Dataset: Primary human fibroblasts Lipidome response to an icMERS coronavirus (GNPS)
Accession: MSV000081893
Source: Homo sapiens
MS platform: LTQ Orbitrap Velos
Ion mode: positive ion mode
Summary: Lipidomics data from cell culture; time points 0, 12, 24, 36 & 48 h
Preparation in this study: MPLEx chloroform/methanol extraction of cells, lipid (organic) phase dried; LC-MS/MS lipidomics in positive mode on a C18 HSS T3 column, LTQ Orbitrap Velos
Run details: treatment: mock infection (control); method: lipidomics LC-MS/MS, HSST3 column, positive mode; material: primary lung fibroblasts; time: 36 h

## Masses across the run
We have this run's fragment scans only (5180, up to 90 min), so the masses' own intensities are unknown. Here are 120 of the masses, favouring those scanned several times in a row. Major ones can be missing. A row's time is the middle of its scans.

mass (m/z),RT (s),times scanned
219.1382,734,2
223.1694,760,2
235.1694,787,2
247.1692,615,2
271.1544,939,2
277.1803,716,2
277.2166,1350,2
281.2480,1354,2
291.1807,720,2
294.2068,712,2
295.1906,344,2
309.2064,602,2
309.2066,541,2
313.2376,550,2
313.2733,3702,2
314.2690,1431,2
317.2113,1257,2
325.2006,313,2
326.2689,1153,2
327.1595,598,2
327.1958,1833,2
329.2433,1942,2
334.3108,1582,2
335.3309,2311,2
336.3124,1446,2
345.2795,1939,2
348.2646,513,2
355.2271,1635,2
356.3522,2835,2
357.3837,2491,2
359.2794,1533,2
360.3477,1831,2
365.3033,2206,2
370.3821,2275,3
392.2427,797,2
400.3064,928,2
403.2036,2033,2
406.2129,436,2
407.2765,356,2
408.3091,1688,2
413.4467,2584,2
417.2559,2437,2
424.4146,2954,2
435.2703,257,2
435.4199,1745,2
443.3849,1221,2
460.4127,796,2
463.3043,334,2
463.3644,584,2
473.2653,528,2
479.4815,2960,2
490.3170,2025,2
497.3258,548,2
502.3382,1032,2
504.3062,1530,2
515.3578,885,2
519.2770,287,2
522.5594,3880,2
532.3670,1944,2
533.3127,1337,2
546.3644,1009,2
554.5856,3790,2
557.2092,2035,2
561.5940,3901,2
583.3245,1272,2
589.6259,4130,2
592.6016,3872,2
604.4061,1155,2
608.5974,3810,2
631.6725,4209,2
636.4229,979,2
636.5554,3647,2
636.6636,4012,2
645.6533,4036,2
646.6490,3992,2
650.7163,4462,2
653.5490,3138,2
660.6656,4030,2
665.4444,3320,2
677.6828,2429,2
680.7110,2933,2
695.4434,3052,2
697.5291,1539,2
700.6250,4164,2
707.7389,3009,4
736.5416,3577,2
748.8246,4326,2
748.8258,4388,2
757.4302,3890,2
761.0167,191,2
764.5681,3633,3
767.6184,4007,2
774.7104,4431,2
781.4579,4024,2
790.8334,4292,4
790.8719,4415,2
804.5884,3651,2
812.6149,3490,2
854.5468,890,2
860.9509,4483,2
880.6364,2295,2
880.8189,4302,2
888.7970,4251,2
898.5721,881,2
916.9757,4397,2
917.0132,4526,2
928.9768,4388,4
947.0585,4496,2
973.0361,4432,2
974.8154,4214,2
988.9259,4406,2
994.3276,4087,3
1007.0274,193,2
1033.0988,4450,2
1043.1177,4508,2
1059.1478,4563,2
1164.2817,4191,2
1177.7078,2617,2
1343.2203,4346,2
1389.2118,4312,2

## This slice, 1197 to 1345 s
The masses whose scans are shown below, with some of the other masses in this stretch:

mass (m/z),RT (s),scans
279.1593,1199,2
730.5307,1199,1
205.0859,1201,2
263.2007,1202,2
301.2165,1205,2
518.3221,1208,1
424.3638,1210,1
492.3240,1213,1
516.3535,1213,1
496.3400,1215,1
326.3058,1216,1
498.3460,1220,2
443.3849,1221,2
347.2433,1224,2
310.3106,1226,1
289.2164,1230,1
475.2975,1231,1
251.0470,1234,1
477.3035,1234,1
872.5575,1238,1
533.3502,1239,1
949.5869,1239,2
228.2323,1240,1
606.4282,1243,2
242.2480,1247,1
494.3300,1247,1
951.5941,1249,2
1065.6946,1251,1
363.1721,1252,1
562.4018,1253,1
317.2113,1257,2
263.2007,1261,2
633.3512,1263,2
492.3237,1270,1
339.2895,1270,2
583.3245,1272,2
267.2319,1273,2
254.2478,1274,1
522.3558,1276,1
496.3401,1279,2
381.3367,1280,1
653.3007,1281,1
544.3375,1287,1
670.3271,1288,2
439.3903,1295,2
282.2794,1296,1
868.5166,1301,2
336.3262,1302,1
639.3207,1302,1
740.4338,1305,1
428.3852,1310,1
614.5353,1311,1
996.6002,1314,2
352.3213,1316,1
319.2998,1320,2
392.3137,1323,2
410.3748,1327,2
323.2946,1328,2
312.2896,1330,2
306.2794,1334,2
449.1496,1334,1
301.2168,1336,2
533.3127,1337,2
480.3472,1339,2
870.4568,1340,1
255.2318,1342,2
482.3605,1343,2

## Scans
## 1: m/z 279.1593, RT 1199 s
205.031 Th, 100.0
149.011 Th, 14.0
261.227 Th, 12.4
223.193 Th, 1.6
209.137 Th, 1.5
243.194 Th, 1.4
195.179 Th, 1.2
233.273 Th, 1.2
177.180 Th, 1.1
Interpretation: Composition C16H23O4+; not identified further. This scan alone may not settle the call. Much of the strong signal is not assigned to this ion.

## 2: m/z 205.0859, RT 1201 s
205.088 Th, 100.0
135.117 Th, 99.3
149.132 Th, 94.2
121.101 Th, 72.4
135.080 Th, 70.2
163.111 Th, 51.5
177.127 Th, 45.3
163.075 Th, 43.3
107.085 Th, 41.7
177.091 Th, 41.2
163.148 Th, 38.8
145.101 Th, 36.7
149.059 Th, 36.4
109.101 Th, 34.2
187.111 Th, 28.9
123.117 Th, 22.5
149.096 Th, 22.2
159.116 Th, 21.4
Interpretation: Composition C12H13O3+; not identified further.

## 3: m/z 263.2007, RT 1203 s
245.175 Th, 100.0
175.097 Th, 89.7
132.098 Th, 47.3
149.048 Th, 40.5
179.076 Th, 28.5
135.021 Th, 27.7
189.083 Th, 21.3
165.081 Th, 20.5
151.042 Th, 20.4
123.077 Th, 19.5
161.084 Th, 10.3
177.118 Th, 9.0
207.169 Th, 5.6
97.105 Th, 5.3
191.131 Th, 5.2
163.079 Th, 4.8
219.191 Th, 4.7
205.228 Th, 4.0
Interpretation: Tentative composition C17H27O2+. This scan alone may not settle the call. Much of the strong signal is not assigned to this ion.

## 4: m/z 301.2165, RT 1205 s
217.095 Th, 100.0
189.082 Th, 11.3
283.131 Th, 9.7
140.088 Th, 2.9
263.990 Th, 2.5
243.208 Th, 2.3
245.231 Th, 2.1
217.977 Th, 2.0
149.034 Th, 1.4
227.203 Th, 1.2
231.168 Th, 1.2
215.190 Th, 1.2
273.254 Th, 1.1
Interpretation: Composition C20H29O2+; not identified further. This scan alone may not settle the call. Much of the strong signal is not assigned to this ion.

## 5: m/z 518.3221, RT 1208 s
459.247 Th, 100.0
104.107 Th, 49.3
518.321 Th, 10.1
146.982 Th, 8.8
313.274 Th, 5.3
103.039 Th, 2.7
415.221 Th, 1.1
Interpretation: [M+Na]+ of LPC 16:0, C24H50NO7P. Confidence 0.97.
Annotated peaks:
518.321 precursor
459.247 C21H41NaO7P+ loss of C3H9N
313.274 C19H37O3+
146.982 C2H5NaO4P+
104.107 C5H14NO+

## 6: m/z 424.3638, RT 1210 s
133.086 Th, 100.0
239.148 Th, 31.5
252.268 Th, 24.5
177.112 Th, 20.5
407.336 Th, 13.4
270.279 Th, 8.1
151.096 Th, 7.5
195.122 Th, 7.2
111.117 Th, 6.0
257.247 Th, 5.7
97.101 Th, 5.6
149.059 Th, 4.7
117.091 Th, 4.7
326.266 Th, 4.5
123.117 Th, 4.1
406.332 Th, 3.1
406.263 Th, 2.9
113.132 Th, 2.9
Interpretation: Laureth-5, CCCCCCCCCCCCOCCOCCOCCOCCOCCO or a close isomer (C22H46O6, [M+NH4]+). Confidence 0.92. Class: Organooxygen compounds.
Annotated peaks:
407.336 C22H47O6+ loss of NH3
326.266 C19H36NO3+
239.148 C10H23O6+ loss of C12H27N
195.122 C8H19O5+
151.096 C6H15O4+
123.117 C9H15+
117.091 C6H13O2+
111.117 C8H15+
97.101 C7H13+
Structure candidates for C22H46O6 [M+NH4]+, most likely first:
Laureth-5, CCCCCCCCCCCCOCCOCCOCCOCCOCCO, p=38%
something else, p=62%

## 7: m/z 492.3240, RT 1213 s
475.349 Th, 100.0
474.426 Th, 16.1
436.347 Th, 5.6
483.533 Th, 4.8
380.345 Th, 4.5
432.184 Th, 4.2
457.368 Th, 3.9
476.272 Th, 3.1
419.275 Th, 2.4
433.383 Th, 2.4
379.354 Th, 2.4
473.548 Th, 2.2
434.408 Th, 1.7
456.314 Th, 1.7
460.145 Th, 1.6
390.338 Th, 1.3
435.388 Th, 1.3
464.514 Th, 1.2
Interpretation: Tentative composition C28H47NO4P+. This ion alone may not settle the call. Much of the strong signal is not assigned to this ion.

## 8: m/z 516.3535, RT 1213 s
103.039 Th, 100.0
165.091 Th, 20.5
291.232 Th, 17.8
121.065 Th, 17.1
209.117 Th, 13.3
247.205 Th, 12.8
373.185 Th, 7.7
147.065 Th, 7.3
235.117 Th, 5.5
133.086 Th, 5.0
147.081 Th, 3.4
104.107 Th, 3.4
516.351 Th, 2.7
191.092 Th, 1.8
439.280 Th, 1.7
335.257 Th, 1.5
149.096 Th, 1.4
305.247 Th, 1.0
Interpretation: Ion C27H50NO8+, likely [M+NH4]+ of C27H46O8; structure open. Confidence 0.94.
Annotated peaks:
516.351 precursor
373.185 C18H29O8+ loss of C9H21N
291.232 C19H31O2+
247.205 C17H27O+
235.117 C10H19O6+
209.117 C12H17O3+
165.091 C10H13O2+
147.065 C6H11O4+
121.065 C8H9O+
103.039 C4H7O3+
Structure candidates for C27H46O8 [M+NH4]+, most likely first:
CCCCCCCCCc1ccc(OCCOCCOCCOCCOCCOCC(=O)O)cc1, p=17%
CCCCCCC(C)(C)c1ccc(OCCOCCOCCOCCOCCOCC(=O)O)cc1 (in silico), p=6%
CCC(C)CCC(CC)c1ccc(OCCOCCOCCOCCOCCOCC(=O)O)cc1, p=4%
something else, p=73%

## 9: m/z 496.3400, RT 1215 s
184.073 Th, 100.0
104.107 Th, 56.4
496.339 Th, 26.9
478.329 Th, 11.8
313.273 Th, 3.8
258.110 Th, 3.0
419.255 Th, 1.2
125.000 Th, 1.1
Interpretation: Fragments are those of a lysophosphatidylcholine. Mass fits LPC 16:0, C24H50NO7P, as [M+H]+.
Annotated peaks:
496.339 precursor
478.329 C24H49NO6P+ loss of H2O
184.073 C5H15NO4P+
104.107 C5H14NO+

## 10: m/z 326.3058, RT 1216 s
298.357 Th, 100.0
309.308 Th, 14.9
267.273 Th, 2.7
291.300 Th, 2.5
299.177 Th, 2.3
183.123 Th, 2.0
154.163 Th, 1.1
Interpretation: Tentative composition C20H40NO2+. Much of the strong signal is not assigned to this ion.

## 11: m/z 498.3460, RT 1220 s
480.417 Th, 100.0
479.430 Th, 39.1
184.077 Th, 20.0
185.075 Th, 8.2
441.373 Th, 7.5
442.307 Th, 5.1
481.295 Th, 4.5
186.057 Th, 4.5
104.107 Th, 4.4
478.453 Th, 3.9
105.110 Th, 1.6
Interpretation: Tentative composition C24H51NO7P+. The selected precursor is its M+2 isotope peak.

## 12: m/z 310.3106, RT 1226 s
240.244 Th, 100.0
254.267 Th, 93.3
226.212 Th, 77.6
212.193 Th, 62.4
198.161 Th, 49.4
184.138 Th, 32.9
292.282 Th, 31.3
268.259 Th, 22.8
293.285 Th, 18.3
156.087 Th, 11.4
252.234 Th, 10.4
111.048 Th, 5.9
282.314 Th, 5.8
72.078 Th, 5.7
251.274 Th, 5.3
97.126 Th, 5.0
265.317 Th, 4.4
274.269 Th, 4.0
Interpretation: Tentative composition C20H40NO+. Much of the strong signal is not assigned to this ion.

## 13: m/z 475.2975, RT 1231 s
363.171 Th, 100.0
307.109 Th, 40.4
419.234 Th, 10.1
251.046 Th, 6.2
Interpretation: Ion C28H44O4P+, likely [M+H]+ of C28H43O4P; structure open. Confidence 0.99.
Annotated peaks:
419.234 C24H36O4P+ loss of C4H8
363.171 C20H28O4P+ loss of C8H16
307.109 C16H20O4P+ loss of C12H24
251.046 C12H12O4P+
Structure candidates for C28H43O4P [M+H]+, most likely first:
bis(2,4-ditert-butylphenyl) hydrogen phosphate, CC(C)(C)c1ccc(OP(=O)(O)Oc2ccc(C(C)(C)C)cc2C(C)(C)C)c(C(C)(C)C)c1, p=56%
something else, p=44%

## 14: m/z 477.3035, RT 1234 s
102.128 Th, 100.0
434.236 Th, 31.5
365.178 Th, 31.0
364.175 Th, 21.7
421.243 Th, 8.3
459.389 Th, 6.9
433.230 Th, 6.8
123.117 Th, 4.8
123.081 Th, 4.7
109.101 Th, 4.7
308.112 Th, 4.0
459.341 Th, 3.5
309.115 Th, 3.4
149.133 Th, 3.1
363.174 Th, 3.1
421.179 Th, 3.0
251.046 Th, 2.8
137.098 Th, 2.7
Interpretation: Tentative composition C28H44O4P+. The selected precursor is its M+2 isotope peak.

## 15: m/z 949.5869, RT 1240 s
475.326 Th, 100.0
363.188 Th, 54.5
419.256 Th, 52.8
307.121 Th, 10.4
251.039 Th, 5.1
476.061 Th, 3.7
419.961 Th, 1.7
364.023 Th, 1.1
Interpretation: Tentative composition C56H87O8P2+. This ion alone may not settle the call.

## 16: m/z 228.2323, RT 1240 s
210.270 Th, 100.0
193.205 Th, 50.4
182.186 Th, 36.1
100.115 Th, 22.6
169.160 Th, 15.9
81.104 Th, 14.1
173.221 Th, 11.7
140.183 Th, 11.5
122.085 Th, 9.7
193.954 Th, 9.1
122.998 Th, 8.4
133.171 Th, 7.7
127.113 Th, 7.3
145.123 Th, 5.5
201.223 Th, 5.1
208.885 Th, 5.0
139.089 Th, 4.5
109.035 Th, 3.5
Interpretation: Tentative composition C14H30NO+.

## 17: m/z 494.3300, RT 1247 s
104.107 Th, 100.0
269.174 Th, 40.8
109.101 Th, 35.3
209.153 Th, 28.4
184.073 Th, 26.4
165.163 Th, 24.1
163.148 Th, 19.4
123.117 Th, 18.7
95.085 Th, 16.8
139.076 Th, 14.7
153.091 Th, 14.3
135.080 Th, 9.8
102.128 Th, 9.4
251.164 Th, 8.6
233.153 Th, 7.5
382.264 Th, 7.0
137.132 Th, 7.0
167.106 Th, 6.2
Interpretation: Candidate ion formulas, none certain: C28H48NO4S+ 0.58; C24H48NO9+ 0.12. Under C28H48NO4S+: assigned ions: 269.174 C15H25O4+, 251.164 C15H23O3+, 233.153 C15H21O2+, 209.153 C13H21O2+, 167.106 C10H15O2+, 165.163 C12H21+, 163.148 C12H19+, 153.091 C9H13O2+, 139.076 C8H11O2+, 137.132 C10H17+, 135.080 C9H11O+, 123.117 C9H15+, 109.101 C8H13+, 104.107 C5H14NO+, 102.128 C6H16N+, 95.085 C7H11+.

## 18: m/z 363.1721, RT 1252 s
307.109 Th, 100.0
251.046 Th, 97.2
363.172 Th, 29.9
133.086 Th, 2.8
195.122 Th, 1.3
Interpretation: Ion C20H28O4P+, likely [M+H]+ of C20H27O4P; structure open. Confidence 0.72.
Annotated peaks:
363.172 precursor
307.109 C16H20O4P+ loss of C4H8
251.046 C12H12O4P+ loss of C8H16
Structure candidates for C20H27O4P [M+H]+, most likely first:
bis(4-tert-butylphenyl) hydrogen phosphate, CC(C)(C)c1ccc(OP(=O)(O)Oc2ccc(C(C)(C)C)cc2)cc1, p=28%
bis(2-tert-butylphenyl) hydrogen phosphate, CC(C)(C)c1ccccc1OP(=O)(O)Oc1ccccc1C(C)(C)C, p=8%
something else, p=64%

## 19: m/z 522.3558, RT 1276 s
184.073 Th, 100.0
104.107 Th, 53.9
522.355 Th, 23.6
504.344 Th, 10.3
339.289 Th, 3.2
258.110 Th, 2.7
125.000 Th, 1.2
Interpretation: Lipid: LPC 18:1 (C26H52NO7P, [M+H]+).
Annotated peaks:
522.355 precursor
504.344 C26H51NO6P+ loss of H2O
184.073 C5H15NO4P+
104.107 C5H14NO+

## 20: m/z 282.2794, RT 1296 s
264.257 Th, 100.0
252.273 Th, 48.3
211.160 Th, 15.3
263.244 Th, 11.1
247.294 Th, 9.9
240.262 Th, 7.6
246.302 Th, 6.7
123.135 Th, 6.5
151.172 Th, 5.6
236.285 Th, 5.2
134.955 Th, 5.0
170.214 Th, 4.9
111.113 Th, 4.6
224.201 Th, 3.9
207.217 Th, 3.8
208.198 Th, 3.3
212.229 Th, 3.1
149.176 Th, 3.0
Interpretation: Tentative composition C18H36NO+.

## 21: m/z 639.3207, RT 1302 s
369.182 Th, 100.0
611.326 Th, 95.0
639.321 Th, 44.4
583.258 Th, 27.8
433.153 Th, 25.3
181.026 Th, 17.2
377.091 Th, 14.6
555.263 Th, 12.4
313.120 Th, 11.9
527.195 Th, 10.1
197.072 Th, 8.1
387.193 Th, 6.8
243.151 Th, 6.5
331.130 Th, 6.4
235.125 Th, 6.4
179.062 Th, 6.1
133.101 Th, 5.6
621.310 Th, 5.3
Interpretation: Neutral losses: CO to 611.326, C4H8 to 583.258. Low-mass fragments fit 133.101 C10H13+.

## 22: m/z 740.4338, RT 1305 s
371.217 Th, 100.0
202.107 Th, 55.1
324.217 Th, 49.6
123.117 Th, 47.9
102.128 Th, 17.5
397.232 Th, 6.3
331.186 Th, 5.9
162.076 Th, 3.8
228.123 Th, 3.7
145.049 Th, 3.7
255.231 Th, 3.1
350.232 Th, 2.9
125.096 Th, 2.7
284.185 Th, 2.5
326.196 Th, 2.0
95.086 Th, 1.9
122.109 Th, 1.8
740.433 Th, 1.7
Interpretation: Low-mass fragments fit 123.117 C9H15+, 102.128 C6H16N+. Candidate ion formulas, none certain: C35H67NO13P+ 0.12.

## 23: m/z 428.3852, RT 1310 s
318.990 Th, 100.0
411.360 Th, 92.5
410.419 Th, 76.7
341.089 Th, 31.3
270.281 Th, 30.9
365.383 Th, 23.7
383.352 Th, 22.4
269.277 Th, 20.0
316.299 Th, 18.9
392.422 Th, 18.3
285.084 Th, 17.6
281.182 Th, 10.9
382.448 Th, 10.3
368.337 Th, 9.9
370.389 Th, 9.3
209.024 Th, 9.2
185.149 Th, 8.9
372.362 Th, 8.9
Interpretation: Neutral losses: NH3 to 411.360.

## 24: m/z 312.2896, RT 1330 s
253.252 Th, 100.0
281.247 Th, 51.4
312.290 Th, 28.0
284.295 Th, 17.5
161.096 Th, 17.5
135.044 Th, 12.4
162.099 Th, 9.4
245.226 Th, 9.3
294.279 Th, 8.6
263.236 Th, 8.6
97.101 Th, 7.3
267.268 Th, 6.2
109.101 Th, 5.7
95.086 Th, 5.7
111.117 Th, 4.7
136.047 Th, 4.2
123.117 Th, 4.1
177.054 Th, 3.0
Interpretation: Ion C19H38NO2+, likely [M+H]+ of C19H37NO2; structure open. Confidence 0.95.
Annotated peaks:
312.290 precursor
294.279 C19H36NO+ loss of H2O
284.295 C18H38NO+ loss of CO
281.247 C18H33O2+ loss of CH5N
267.268 C18H35O+ loss of CH3NO
263.236 C18H31O+
253.252 C17H33O+ loss of C2H5NO
245.226 C18H29+
123.117 C9H15+ loss of C10H23NO2
111.117 C8H15+
109.101 C8H13+
97.101 C7H13+
95.086 C7H11+

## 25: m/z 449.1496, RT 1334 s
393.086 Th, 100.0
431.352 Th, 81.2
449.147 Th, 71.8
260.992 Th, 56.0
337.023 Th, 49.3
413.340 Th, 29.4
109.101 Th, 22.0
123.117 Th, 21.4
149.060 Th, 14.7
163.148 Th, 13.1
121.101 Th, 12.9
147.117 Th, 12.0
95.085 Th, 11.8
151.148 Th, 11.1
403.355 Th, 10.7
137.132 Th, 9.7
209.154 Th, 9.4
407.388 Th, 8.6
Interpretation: Neutral losses: C4H8 to 393.086. Low-mass fragments fit 163.148 C12H19+, 151.148 C11H19+, 147.117 C11H15+, 137.132 C10H17+, 123.117 C9H15+, 121.101 C9H13+, 109.101 C8H13+, 95.085 C7H11+.

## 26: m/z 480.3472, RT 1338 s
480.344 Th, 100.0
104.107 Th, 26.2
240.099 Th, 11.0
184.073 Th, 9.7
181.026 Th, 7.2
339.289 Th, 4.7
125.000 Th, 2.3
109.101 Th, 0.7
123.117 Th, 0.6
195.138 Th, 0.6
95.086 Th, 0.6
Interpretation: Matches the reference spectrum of LPC O-16:1: C24H50NO6P, ion [M+H]+.
Annotated peaks:
480.344 precursor
240.099 C8H19NO5P+
184.073 C5H15NO4P+
181.026 C5H10O5P+
125.000 C2H6O4P+
104.107 C5H14NO+

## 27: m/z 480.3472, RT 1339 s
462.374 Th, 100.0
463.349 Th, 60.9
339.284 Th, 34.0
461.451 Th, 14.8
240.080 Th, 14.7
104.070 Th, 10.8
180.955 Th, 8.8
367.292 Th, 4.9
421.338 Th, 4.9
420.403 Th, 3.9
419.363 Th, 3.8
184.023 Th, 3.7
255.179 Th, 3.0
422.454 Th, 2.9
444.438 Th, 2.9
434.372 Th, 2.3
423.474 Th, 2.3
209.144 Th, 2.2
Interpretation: Composition C24H51NO6P+; not identified further. This scan alone may not settle the call.

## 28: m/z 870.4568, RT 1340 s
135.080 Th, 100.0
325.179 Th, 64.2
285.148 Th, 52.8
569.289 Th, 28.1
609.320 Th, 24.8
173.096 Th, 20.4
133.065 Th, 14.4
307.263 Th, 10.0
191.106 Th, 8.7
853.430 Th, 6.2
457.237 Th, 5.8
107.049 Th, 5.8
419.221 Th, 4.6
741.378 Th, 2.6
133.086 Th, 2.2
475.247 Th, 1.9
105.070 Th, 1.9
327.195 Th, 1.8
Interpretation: Ion C54H64NO9+, likely [M+NH4]+ of C54H60O9; structure open. Confidence 0.82.
Annotated peaks:
853.430 C54H61O9+ loss of NH3
609.320 C39H45O6+
569.289 C36H41O6+
457.237 C30H33O4+
419.221 C27H31O4+
325.179 C21H25O3+
307.263 C20H35O2+
285.148 C18H21O3+
191.106 C12H15O2+
173.096 C12H13O+
135.080 C9H11O+
133.065 C9H9O+
107.049 C7H7O+
Structure candidates for C54H60O9 [M+NH4]+, most likely first:
CC1(C)c2ccc(cc2)OCC(O)COc2ccc(cc2)C(C)(C)c2ccc(cc2)OCC(O)COc2ccc(cc2)C(C)(C)c2ccc(cc2)OCC(O)COc2ccc1cc2, p=16%
CC(C)(c1ccc(O)cc1)c1ccc(OCC(O)COc2ccc(C(C)(C)c3ccc(OCC(O)COc4ccc(C(C)(C)c5ccc(OCC6CO6)cc5)cc4)cc3)cc2)cc1 (in silico), p=6%
C=C(C)c1ccccc1OCC(O)COc1ccc(C(C)(C)c2ccc(OCC(O)COc3ccc(C(C)(C)c4ccc(OCC(O)COc5ccccc5)cc4)cc3)cc2)cc1 (in silico), p=3%
something else, p=75%

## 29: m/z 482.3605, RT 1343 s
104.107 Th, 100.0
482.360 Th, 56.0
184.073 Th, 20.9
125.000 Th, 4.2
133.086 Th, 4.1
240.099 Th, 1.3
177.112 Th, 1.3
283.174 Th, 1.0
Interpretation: Likely the lipid LPC O-16:0 (C24H52NO6P, [M+H]+). Confidence 0.83.
Annotated peaks:
482.360 precursor
184.073 C5H15NO4P+
125.000 C2H6O4P+
104.107 C5H14NO+

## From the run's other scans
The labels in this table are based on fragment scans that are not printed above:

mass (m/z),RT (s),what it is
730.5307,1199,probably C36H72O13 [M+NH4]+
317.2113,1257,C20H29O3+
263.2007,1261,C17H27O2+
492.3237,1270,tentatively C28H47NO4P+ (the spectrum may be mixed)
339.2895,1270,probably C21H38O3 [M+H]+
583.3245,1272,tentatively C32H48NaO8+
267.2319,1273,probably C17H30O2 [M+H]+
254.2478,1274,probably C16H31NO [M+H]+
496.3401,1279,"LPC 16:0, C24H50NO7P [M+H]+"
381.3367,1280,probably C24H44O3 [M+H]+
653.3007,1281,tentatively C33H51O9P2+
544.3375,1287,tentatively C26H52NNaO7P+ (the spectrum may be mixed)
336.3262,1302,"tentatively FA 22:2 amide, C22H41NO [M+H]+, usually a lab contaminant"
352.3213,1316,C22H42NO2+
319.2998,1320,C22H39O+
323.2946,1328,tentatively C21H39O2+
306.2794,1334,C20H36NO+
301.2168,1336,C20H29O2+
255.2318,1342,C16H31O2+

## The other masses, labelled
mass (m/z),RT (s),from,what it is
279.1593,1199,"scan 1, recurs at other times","probably C16H23O4+ (the spectrum may be mixed) (perhaps background, or a peak's tail)"
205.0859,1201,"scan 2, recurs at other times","probably C12H13O3+ (perhaps background, or a peak's tail)"
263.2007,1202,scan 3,tentatively C17H27O2+ (the spectrum may be mixed)
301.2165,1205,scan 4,probably C20H29O2+ (the spectrum may be mixed)
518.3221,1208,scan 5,"LPC 16:0, C24H50NO7P [M+Na]+"
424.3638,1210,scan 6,"Laureth-5 or an isomer, C22H46O6 [M+NH4]+, usually a lab contaminant"
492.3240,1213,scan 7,tentatively C28H47NO4P+ (the spectrum may be mixed)
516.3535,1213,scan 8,probably C27H46O8 [M+NH4]+
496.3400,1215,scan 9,"LPC 16:0, C24H50NO7P [M+H]+"
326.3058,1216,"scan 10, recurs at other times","tentatively C20H40NO2+ (the spectrum may be mixed) (perhaps background, or a peak's tail)"
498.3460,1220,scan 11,perhaps an isotope peak of C24H51NO7P+
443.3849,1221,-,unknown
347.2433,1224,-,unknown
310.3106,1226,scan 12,tentatively C20H40NO+ (the spectrum may be mixed)
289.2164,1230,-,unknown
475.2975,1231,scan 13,probably C28H43O4P [M+H]+
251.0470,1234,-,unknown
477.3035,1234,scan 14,perhaps an isotope peak of C28H44O4P+
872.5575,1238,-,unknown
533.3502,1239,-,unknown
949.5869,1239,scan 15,tentatively C56H87O8P2+
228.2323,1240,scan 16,tentatively C14H30NO+
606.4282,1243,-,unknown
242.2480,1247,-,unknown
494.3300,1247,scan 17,unknown
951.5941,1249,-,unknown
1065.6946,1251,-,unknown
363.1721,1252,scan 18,probably C20H27O4P [M+H]+
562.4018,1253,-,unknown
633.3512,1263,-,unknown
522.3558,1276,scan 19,"LPC 18:1, C26H52NO7P [M+H]+"
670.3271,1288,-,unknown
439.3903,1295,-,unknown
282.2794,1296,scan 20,tentatively C18H36NO+
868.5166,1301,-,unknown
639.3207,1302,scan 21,unknown
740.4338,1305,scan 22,unknown
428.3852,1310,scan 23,unknown
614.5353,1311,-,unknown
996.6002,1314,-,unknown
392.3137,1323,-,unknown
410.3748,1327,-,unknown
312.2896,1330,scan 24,probably C19H37NO2 [M+H]+
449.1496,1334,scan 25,unknown
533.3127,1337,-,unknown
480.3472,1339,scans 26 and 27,"putatively LPC O-16:1, C24H50NO6P [M+H]+"
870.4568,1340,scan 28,probably C54H60O9 [M+NH4]+
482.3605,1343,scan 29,"likely LPC O-16:0, C24H52NO6P [M+H]+"